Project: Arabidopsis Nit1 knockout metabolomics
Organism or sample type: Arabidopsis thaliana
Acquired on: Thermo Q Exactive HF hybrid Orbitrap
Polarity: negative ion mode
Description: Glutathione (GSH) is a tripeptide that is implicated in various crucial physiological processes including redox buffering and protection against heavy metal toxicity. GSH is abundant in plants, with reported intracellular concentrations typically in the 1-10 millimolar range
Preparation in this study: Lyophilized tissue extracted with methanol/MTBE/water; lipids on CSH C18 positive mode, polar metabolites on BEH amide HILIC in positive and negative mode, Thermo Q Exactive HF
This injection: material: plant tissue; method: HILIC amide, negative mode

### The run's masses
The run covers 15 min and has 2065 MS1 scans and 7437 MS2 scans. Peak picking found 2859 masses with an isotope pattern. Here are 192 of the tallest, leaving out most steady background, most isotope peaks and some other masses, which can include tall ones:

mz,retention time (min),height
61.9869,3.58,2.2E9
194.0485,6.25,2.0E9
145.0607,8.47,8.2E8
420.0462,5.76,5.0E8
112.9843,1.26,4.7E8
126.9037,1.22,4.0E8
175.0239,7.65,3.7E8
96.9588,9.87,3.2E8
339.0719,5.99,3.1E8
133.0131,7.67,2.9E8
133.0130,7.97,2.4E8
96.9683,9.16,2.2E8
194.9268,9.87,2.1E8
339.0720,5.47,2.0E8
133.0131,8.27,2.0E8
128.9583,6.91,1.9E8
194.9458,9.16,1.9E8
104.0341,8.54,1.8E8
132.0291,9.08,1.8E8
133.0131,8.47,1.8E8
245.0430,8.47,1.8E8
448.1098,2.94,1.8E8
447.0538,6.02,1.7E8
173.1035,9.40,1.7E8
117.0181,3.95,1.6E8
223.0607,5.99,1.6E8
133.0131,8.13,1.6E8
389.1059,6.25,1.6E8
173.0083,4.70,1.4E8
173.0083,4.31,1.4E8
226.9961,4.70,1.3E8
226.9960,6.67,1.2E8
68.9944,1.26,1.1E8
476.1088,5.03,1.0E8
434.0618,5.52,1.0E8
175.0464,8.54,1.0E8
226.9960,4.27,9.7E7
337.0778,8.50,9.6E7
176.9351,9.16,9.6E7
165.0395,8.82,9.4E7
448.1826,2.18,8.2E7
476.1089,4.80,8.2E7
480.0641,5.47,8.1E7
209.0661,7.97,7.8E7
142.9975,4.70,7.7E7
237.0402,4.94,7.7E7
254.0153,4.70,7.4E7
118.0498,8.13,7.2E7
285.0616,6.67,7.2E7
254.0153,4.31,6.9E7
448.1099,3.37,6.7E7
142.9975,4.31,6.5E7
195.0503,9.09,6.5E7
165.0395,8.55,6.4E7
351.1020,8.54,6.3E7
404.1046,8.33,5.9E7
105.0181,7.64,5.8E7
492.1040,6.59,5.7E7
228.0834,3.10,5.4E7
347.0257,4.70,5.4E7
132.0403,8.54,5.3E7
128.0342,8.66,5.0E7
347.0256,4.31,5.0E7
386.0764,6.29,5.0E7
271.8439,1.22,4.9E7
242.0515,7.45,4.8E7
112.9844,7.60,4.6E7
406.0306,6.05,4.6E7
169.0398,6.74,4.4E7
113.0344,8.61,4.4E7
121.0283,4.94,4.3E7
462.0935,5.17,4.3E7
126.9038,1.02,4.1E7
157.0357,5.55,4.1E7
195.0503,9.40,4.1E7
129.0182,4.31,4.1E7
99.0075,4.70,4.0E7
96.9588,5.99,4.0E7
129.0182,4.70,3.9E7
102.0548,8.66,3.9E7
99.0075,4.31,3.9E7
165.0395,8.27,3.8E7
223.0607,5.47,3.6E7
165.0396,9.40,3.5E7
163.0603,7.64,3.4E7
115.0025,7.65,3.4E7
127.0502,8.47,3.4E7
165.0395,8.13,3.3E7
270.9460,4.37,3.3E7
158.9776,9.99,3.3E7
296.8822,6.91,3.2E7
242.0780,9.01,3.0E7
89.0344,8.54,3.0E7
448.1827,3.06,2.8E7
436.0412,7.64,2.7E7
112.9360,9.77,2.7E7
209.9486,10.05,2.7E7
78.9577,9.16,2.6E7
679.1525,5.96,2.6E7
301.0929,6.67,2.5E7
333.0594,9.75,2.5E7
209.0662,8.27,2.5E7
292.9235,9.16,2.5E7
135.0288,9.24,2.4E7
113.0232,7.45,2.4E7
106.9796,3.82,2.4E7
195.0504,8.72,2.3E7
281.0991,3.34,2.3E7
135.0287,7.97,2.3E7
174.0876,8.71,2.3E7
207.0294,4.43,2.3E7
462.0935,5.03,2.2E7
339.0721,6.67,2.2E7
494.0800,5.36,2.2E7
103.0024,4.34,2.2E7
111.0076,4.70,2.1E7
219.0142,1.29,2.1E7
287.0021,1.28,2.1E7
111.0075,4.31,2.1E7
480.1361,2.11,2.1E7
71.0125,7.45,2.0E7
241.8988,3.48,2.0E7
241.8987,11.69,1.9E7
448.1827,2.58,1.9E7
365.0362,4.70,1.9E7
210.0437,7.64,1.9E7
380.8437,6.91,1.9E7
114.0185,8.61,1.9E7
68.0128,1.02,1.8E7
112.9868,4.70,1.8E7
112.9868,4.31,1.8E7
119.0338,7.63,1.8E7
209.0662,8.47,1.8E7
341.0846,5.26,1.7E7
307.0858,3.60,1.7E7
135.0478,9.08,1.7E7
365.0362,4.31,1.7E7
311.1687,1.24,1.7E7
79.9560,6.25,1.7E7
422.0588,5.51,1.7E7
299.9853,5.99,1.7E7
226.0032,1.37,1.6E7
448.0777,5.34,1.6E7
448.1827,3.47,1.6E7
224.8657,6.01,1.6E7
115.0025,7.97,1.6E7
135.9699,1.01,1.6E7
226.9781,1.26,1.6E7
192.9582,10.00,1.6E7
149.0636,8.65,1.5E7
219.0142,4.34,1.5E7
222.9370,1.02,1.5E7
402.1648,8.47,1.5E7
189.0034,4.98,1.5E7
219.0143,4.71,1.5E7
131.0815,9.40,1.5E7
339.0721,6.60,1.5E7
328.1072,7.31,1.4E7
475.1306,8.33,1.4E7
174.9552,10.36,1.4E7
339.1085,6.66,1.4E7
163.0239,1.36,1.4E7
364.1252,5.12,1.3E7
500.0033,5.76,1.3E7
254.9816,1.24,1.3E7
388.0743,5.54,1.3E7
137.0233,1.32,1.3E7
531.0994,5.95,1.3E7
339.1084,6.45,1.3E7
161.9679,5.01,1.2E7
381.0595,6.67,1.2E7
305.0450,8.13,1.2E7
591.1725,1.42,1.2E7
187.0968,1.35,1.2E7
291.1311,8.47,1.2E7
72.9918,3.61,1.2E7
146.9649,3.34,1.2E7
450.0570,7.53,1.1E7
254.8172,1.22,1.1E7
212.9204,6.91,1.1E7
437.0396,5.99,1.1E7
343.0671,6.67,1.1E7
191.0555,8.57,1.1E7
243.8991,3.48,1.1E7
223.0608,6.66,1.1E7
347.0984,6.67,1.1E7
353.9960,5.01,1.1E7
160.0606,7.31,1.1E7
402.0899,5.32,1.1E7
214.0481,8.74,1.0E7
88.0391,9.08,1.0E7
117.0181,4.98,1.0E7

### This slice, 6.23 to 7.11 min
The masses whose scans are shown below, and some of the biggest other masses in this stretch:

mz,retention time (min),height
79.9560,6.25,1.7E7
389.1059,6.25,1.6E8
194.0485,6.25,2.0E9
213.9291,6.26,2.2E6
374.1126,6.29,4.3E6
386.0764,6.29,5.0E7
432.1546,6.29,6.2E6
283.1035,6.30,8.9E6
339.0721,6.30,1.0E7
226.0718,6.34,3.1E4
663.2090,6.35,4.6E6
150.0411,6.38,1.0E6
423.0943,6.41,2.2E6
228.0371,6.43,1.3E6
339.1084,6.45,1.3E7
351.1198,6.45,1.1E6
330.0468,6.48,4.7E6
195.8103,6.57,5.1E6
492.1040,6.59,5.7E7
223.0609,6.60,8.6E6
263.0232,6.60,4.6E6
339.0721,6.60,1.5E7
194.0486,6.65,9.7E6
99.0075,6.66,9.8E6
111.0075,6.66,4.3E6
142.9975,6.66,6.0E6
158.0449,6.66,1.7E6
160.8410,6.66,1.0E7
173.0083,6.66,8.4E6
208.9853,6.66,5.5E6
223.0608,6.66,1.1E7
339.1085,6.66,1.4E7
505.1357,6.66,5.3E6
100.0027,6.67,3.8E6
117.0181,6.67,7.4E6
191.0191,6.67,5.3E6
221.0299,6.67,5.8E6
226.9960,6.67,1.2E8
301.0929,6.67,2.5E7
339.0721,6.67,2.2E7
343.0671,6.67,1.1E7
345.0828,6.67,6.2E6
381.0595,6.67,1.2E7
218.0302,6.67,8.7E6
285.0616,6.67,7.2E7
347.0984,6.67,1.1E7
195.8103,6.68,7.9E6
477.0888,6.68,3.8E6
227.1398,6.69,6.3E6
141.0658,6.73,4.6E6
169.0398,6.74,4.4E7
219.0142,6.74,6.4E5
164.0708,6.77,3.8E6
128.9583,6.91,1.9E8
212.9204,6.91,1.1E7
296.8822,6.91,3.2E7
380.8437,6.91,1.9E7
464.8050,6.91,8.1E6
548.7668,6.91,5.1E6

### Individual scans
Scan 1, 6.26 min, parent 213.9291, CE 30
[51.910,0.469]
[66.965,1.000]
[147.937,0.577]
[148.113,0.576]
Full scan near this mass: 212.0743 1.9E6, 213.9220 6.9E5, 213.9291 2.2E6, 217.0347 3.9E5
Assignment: Likely inorganic or metal-containing ion. Confidence 0.65.

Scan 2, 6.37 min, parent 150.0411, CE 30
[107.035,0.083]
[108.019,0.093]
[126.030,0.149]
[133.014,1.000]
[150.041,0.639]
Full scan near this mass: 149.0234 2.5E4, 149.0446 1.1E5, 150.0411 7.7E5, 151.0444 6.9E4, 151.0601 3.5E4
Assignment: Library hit: guanine; C5H5N5O; [M-H]-; N=c1nc(O)c2nc[nH]c2[nH]1.
Fragment ions: 150.041 precursor; 108.019 C4H2N3O-; 107.035 C4H3N4-

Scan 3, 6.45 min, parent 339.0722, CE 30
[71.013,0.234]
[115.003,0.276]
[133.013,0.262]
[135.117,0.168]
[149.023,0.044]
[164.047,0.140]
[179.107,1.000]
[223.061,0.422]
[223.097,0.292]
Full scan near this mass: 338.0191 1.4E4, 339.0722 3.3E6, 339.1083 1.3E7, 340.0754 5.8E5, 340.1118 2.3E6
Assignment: The ion is C15H15O9-. Confidence 1.00. Class: Cinnamic acids and derivatives. The spectrum may be mixed.
Fragment ions: 223.097 C12H15O4-; 223.061 C11H11O5-; 149.023 C8H5O3-; 133.013 C4H5O5-; 115.003 C4H3O4-; 71.013 C3H3O2-

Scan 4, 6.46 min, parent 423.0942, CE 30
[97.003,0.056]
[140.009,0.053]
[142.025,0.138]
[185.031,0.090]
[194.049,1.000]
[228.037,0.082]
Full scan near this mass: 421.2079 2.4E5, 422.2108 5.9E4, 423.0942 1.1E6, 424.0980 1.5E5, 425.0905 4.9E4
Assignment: No formula scored well. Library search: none.

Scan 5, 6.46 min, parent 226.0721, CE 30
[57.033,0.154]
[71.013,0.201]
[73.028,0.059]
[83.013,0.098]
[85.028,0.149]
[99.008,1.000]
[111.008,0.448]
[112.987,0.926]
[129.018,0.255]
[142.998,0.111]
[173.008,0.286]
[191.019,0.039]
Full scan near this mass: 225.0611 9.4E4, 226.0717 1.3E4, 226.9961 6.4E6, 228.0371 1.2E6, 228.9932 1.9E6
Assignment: Tentative composition C10H12NO5-. Confidence 0.85. The spectrum may be mixed.
Fragment ions: 142.998 C5H3O5-; 129.018 C5H5O4-; 112.987 C4HO4-; 111.008 C5H3O3-; 99.008 C4H3O3-; 85.028 C4H5O2-; 83.013 C4H3O2-; 73.028 C3H5O2-; 71.013 C3H3O2-; 57.033 C3H5O-

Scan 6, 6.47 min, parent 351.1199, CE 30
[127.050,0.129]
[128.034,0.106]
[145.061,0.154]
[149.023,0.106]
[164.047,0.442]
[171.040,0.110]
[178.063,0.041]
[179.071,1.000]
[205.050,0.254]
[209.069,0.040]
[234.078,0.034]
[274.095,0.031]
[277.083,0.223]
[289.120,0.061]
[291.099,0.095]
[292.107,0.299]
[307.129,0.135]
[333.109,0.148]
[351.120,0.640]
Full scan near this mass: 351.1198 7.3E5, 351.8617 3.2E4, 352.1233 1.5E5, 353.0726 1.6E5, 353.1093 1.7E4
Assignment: Low-mass fragments fit 128.034 C5H6NO3-. No formula scored well. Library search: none.

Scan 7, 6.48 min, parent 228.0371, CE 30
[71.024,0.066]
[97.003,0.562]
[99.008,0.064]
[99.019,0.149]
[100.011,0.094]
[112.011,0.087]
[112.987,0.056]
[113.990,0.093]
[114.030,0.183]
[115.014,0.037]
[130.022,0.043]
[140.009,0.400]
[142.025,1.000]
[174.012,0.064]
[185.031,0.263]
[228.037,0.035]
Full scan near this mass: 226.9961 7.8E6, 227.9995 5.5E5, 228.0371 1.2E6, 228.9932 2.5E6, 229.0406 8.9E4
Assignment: Tentative composition C6H6N5O5-. Confidence 0.71.
Fragment ions: 228.037 precursor; 185.031 C5H5N4O4-; 142.025 C4H4N3O3-; 140.009 C4H2N3O3-; 114.030 C3H4N3O2-; 99.019 C3H3N2O2-; 97.003 C3HN2O2-; 71.024 C2H3N2O-

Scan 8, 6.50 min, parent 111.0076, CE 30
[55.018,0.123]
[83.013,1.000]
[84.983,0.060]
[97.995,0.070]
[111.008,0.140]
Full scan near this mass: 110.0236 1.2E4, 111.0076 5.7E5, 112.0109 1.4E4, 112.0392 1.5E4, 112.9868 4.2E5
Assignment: C5H3O3-; most likely C5H4O3 as [M-H]-. No structure assigned. Confidence 0.83.
Fragment ions: 111.008 precursor; 83.013 C4H3O2-; 55.018 C3H3O-

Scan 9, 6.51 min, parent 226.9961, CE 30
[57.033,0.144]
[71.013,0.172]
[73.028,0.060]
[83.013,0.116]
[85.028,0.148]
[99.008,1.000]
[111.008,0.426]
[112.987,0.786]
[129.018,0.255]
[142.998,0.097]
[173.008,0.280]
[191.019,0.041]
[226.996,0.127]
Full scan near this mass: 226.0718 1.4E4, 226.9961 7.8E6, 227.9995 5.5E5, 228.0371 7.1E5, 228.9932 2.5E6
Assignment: C6H8ClO7-; most likely C6H9ClO7 as [M-H]-. No structure assigned. Confidence 0.81.
Fragment ions: 226.996 precursor; 191.019 C6H7O7-; 173.008 C6H5O6-; 142.998 C5H3O5-; 129.018 C5H5O4-; 112.987 C4HO4-; 111.008 C5H3O3-; 99.008 C4H3O3-; 85.028 C4H5O2-; 83.013 C4H3O2-; 73.028 C3H5O2-; 71.013 C3H3O2-; 57.033 C3H5O-
Structure candidates, most likely first: O=C1OC(C(O)CO)C2(O)OC12O as [M+Cl]-: 8%; 5-[(1S)-1,2-dihydroxyethyl]-4-hydroperoxyoxolane-2,3-dione, O=C1OC(C(O)CO)C(OO)C1=O as [M+Cl]-: 7%; 5-[(1S)-1,2-dihydroxyethyl]-3,3-dihydroxyoxolane-2,4-dione, O=C1OC(C(O)CO)C(=O)C1(O)O as [M+Cl]-: 6%; O=C(O)C(O)C(O)C(Cl)C(O)C(=O)O as [M-H]- (in silico): 4%; other: 75%

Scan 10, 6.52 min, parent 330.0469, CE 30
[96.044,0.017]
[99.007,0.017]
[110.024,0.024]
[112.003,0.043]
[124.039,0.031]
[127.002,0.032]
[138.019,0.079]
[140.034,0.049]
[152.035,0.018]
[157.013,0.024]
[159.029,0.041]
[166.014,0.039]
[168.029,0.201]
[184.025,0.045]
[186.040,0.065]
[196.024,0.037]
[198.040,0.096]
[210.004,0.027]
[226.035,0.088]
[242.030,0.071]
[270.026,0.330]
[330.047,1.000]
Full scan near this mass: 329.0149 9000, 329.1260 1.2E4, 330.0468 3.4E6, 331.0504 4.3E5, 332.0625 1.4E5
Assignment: Low-mass fragments fit 140.034 C6H6NO3-, 127.002 C5H3O4-, 112.003 C4H2NO3-, 110.024 C5H4NO2-, 99.007 C4H3O3-. No formula scored well. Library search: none.

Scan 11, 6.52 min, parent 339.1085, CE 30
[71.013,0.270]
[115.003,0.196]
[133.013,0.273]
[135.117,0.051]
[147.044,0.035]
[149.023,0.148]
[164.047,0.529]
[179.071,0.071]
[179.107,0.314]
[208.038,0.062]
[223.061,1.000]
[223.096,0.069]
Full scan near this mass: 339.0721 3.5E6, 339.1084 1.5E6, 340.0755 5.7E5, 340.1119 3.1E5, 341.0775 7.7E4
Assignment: C16H19O8-; most likely C16H20O8 as [M-H]-. No structure assigned. Confidence 0.86. The spectrum may be mixed.
Fragment ions: 223.096 C12H15O4-; 223.061 C11H11O5-; 179.107 C11H15O2-; 179.071 C10H11O3-; 149.023 C8H5O3-; 135.117 C10H15-; 133.013 C4H5O5-; 115.003 C4H3O4-; 71.013 C3H3O2-

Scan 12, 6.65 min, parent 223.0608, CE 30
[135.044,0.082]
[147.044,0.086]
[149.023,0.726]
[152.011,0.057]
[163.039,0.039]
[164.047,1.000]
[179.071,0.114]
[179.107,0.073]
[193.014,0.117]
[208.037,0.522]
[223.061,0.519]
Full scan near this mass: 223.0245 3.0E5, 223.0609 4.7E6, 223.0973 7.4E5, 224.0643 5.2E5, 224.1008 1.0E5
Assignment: C11H12O5, seen as [M-H]-. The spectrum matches Sinapic acid, COc1cc(C=CC(=O)O)cc(OC)c1O (MSI level 2).
Fragment ions: 223.061 precursor; 193.014 C9H5O5-; 179.071 C10H11O3-; 163.039 C9H7O3- coumarate; 149.023 C8H5O3-; 135.044 C8H7O2-

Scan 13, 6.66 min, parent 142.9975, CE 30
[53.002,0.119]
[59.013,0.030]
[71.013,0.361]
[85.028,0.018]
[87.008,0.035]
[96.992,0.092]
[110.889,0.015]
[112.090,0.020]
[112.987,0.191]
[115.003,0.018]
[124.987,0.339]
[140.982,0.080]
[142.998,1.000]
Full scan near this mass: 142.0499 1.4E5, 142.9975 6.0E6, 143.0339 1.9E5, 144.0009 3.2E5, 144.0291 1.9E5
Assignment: The ion is C5H3O5-. Confidence 1.00.
Fragment ions: 142.998 precursor; 115.003 C4H3O4-; 112.987 C4HO4-; 96.992 C4HO3-; 87.008 C3H3O3-; 71.013 C3H3O2-; 59.013 C2H3O2-; 53.002 C3HO-

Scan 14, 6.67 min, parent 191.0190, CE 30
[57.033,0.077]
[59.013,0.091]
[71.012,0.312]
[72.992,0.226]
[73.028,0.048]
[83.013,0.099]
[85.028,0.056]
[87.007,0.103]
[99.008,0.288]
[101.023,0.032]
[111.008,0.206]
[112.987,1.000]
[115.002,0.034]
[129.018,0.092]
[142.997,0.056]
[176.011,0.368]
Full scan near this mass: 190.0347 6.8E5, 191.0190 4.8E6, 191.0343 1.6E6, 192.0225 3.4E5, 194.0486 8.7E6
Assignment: The ion is C6H7O7-. Confidence 0.94.
Fragment ions: 142.997 C5H3O5-; 129.018 C5H5O4-; 112.987 C4HO4-; 111.008 C5H3O3-; 99.008 C4H3O3-; 87.007 C3H3O3-; 85.028 C4H5O2-; 83.013 C4H3O2-; 73.028 C3H5O2-; 72.992 C2HO3-; 71.012 C3H3O2-; 59.013 C2H3O2-; 57.033 C3H5O-

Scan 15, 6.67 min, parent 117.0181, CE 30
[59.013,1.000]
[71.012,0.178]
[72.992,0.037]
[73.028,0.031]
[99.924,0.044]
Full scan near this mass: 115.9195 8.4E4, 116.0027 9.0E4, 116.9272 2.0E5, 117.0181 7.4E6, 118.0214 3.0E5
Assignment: The ion is C4H5O4-. Confidence 0.91.
Fragment ions: 71.012 C3H3O2-; 59.013 C2H3O2-

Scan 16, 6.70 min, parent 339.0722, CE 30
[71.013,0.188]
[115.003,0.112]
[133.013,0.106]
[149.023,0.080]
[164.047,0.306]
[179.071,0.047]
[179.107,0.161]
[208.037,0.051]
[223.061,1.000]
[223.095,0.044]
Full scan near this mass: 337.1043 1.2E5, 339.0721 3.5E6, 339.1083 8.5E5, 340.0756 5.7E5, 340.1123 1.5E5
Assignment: Formula C15H16O9, ion [M-H]-. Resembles Sinapoyl malate (COc1cc(C=CC(=O)OC(CC(=O)O)C(=O)O)cc(OC)c1O) but not peak for peak; possibly an isomer.
Fragment ions: 223.061 C11H11O5-; 179.071 C10H11O3-; 149.023 C8H5O3-; 133.013 C4H5O5-; 115.003 C4H3O4-; 71.013 C3H3O2-

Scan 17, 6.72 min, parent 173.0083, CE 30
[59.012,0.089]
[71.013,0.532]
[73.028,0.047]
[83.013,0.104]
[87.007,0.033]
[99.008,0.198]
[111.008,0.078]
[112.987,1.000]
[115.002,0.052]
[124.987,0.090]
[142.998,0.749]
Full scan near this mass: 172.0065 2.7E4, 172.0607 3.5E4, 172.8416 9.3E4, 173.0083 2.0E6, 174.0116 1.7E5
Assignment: Neutral formula C6H6O6 ([M-H]-); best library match Dehydroascorbic acid, SMILES O=C1OC(C(O)CO)C(=O)C1=O. Regioisomers cannot be ruled out by MS2. Compound class: Organoheterocyclic compounds > Lactones.
Fragment ions: 142.998 C5H3O5-; 115.002 C4H3O4-; 112.987 C4HO4-; 111.008 C5H3O3-; 99.008 C4H3O3-; 87.007 C3H3O3-; 83.013 C4H3O2-; 73.028 C3H5O2-; 71.013 C3H3O2-; 59.012 C2H3O2- acetate or sugar cross-ring ion

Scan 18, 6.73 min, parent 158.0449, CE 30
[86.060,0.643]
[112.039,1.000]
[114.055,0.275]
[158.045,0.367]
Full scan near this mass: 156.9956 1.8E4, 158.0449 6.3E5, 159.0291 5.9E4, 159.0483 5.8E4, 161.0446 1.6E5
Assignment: The ion is C6H8NO4-. Confidence 1.00.
Fragment ions: 158.045 precursor; 114.055 C5H8NO2-; 112.039 C5H6NO2-; 86.060 C4H8NO-

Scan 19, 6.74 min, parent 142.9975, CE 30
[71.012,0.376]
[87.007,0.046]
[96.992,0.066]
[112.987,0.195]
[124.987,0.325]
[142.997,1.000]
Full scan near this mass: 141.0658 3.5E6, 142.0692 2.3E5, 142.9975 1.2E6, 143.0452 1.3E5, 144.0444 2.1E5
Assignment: The ion is C5H3O5-. Confidence 0.91.
Fragment ions: 142.997 precursor; 112.987 C4HO4-; 96.992 C4HO3-; 87.007 C3H3O3-; 71.012 C3H3O2-

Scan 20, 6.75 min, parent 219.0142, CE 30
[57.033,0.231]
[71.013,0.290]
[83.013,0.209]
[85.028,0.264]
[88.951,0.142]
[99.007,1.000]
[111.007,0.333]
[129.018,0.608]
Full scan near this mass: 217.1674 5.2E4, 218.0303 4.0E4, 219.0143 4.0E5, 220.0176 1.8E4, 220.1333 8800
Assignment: The ion is C7H7O8-. Confidence 0.99.
Fragment ions: 129.018 C5H5O4-; 111.007 C5H3O3-; 99.007 C4H3O3-; 85.028 C4H5O2-; 83.013 C4H3O2-; 71.013 C3H3O2-; 57.033 C3H5O-

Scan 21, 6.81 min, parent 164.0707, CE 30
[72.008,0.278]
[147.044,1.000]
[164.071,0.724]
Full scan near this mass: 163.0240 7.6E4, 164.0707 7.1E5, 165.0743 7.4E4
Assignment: C9H10NO2-; most likely C9H11NO2 as [M-H]-. No structure assigned. Confidence 0.96.
Fragment ions: 164.071 precursor; 147.044 C9H7O2-; 72.008 C2H2NO2-
Structure candidates for C9H11NO2 [M-H]-, most likely first: Phenylalanine, NC(Cc1ccccc1)C(=O)O: 14%; other: 86%

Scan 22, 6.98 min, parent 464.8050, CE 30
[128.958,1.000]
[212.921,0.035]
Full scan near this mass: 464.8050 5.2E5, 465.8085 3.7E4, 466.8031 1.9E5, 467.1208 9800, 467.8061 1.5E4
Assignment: Likely inorganic or metal-containing ion. Confidence 0.65.

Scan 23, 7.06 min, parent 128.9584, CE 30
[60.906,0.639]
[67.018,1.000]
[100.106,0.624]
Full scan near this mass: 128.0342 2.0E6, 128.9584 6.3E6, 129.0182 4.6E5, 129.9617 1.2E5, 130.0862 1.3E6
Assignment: Tentative composition C3HN2S2-. Much of the strong signal is not assigned to this ion.

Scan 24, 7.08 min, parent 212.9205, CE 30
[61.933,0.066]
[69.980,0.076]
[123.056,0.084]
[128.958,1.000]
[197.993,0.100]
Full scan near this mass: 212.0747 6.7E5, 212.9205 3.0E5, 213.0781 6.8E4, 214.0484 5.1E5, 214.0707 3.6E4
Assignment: Likely inorganic or metal-containing ion. Confidence 0.65.

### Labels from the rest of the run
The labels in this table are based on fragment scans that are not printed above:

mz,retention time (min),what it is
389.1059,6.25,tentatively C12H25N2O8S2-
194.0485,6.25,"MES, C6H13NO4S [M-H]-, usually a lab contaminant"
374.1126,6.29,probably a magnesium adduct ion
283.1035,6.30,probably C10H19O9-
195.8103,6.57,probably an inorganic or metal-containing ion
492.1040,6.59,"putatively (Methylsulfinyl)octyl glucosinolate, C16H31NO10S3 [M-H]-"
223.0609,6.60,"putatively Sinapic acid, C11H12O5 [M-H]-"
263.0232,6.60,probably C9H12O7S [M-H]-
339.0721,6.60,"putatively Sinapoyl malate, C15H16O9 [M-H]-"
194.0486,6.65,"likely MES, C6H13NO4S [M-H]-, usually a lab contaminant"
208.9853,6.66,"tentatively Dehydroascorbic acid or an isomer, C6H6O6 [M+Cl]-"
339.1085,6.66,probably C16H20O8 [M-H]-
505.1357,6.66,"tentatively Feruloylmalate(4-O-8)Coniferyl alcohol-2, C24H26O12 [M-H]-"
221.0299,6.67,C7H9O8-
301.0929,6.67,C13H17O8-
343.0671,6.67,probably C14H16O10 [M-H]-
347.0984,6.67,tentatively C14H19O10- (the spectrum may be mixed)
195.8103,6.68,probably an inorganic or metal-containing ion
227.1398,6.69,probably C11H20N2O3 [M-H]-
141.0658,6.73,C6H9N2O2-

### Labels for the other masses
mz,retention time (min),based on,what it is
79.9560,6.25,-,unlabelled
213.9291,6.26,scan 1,probably an inorganic or metal-containing ion
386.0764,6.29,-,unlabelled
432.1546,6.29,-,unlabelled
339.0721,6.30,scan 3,C15H15O9- (the spectrum may be mixed)
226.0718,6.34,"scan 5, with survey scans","probably an isotope peak of 224.0640, and not the ion that its scan alone suggests"
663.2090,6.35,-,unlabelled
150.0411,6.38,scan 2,"putatively guanine, C5H5N5O [M-H]-"
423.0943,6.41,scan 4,unlabelled
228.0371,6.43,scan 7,tentatively C6H6N5O5-
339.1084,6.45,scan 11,probably C16H20O8 [M-H]- (the spectrum may be mixed)
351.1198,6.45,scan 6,unlabelled
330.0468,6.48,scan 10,unlabelled
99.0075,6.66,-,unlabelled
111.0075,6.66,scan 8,probably C5H4O3 [M-H]-
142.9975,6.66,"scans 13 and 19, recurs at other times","C5H3O5- (perhaps background, or a peak's tail)"
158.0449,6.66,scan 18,C6H8NO4-
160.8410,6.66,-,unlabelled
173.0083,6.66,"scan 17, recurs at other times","putatively Dehydroascorbic acid, C6H6O6 [M-H]- (perhaps background, or a peak's tail)"
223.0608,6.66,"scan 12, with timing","putatively Sinapic acid, C11H12O5 [M-H]-, though it may just be an in-source fragment of the molecule that gives 339.0721 (tentatively Sinapoyl malate or an isomer)"
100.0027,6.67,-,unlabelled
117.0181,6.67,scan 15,C4H5O4-
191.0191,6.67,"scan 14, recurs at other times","C6H7O7- (perhaps background, or a peak's tail)"
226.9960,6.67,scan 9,probably C6H9ClO7 [M-H]-
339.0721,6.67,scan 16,"tentatively Sinapoyl malate or an isomer, C15H16O9 [M-H]-"
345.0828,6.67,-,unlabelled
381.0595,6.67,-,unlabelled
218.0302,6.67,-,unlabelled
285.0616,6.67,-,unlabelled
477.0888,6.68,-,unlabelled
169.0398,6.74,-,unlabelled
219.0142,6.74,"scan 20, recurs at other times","C7H7O8- (perhaps background, or a peak's tail)"
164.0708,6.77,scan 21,probably C9H11NO2 [M-H]-
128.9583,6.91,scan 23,tentatively C3HN2S2- (the spectrum may be mixed)
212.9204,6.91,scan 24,probably an inorganic or metal-containing ion
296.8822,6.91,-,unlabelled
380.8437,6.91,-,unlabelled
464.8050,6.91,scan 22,probably an inorganic or metal-containing ion
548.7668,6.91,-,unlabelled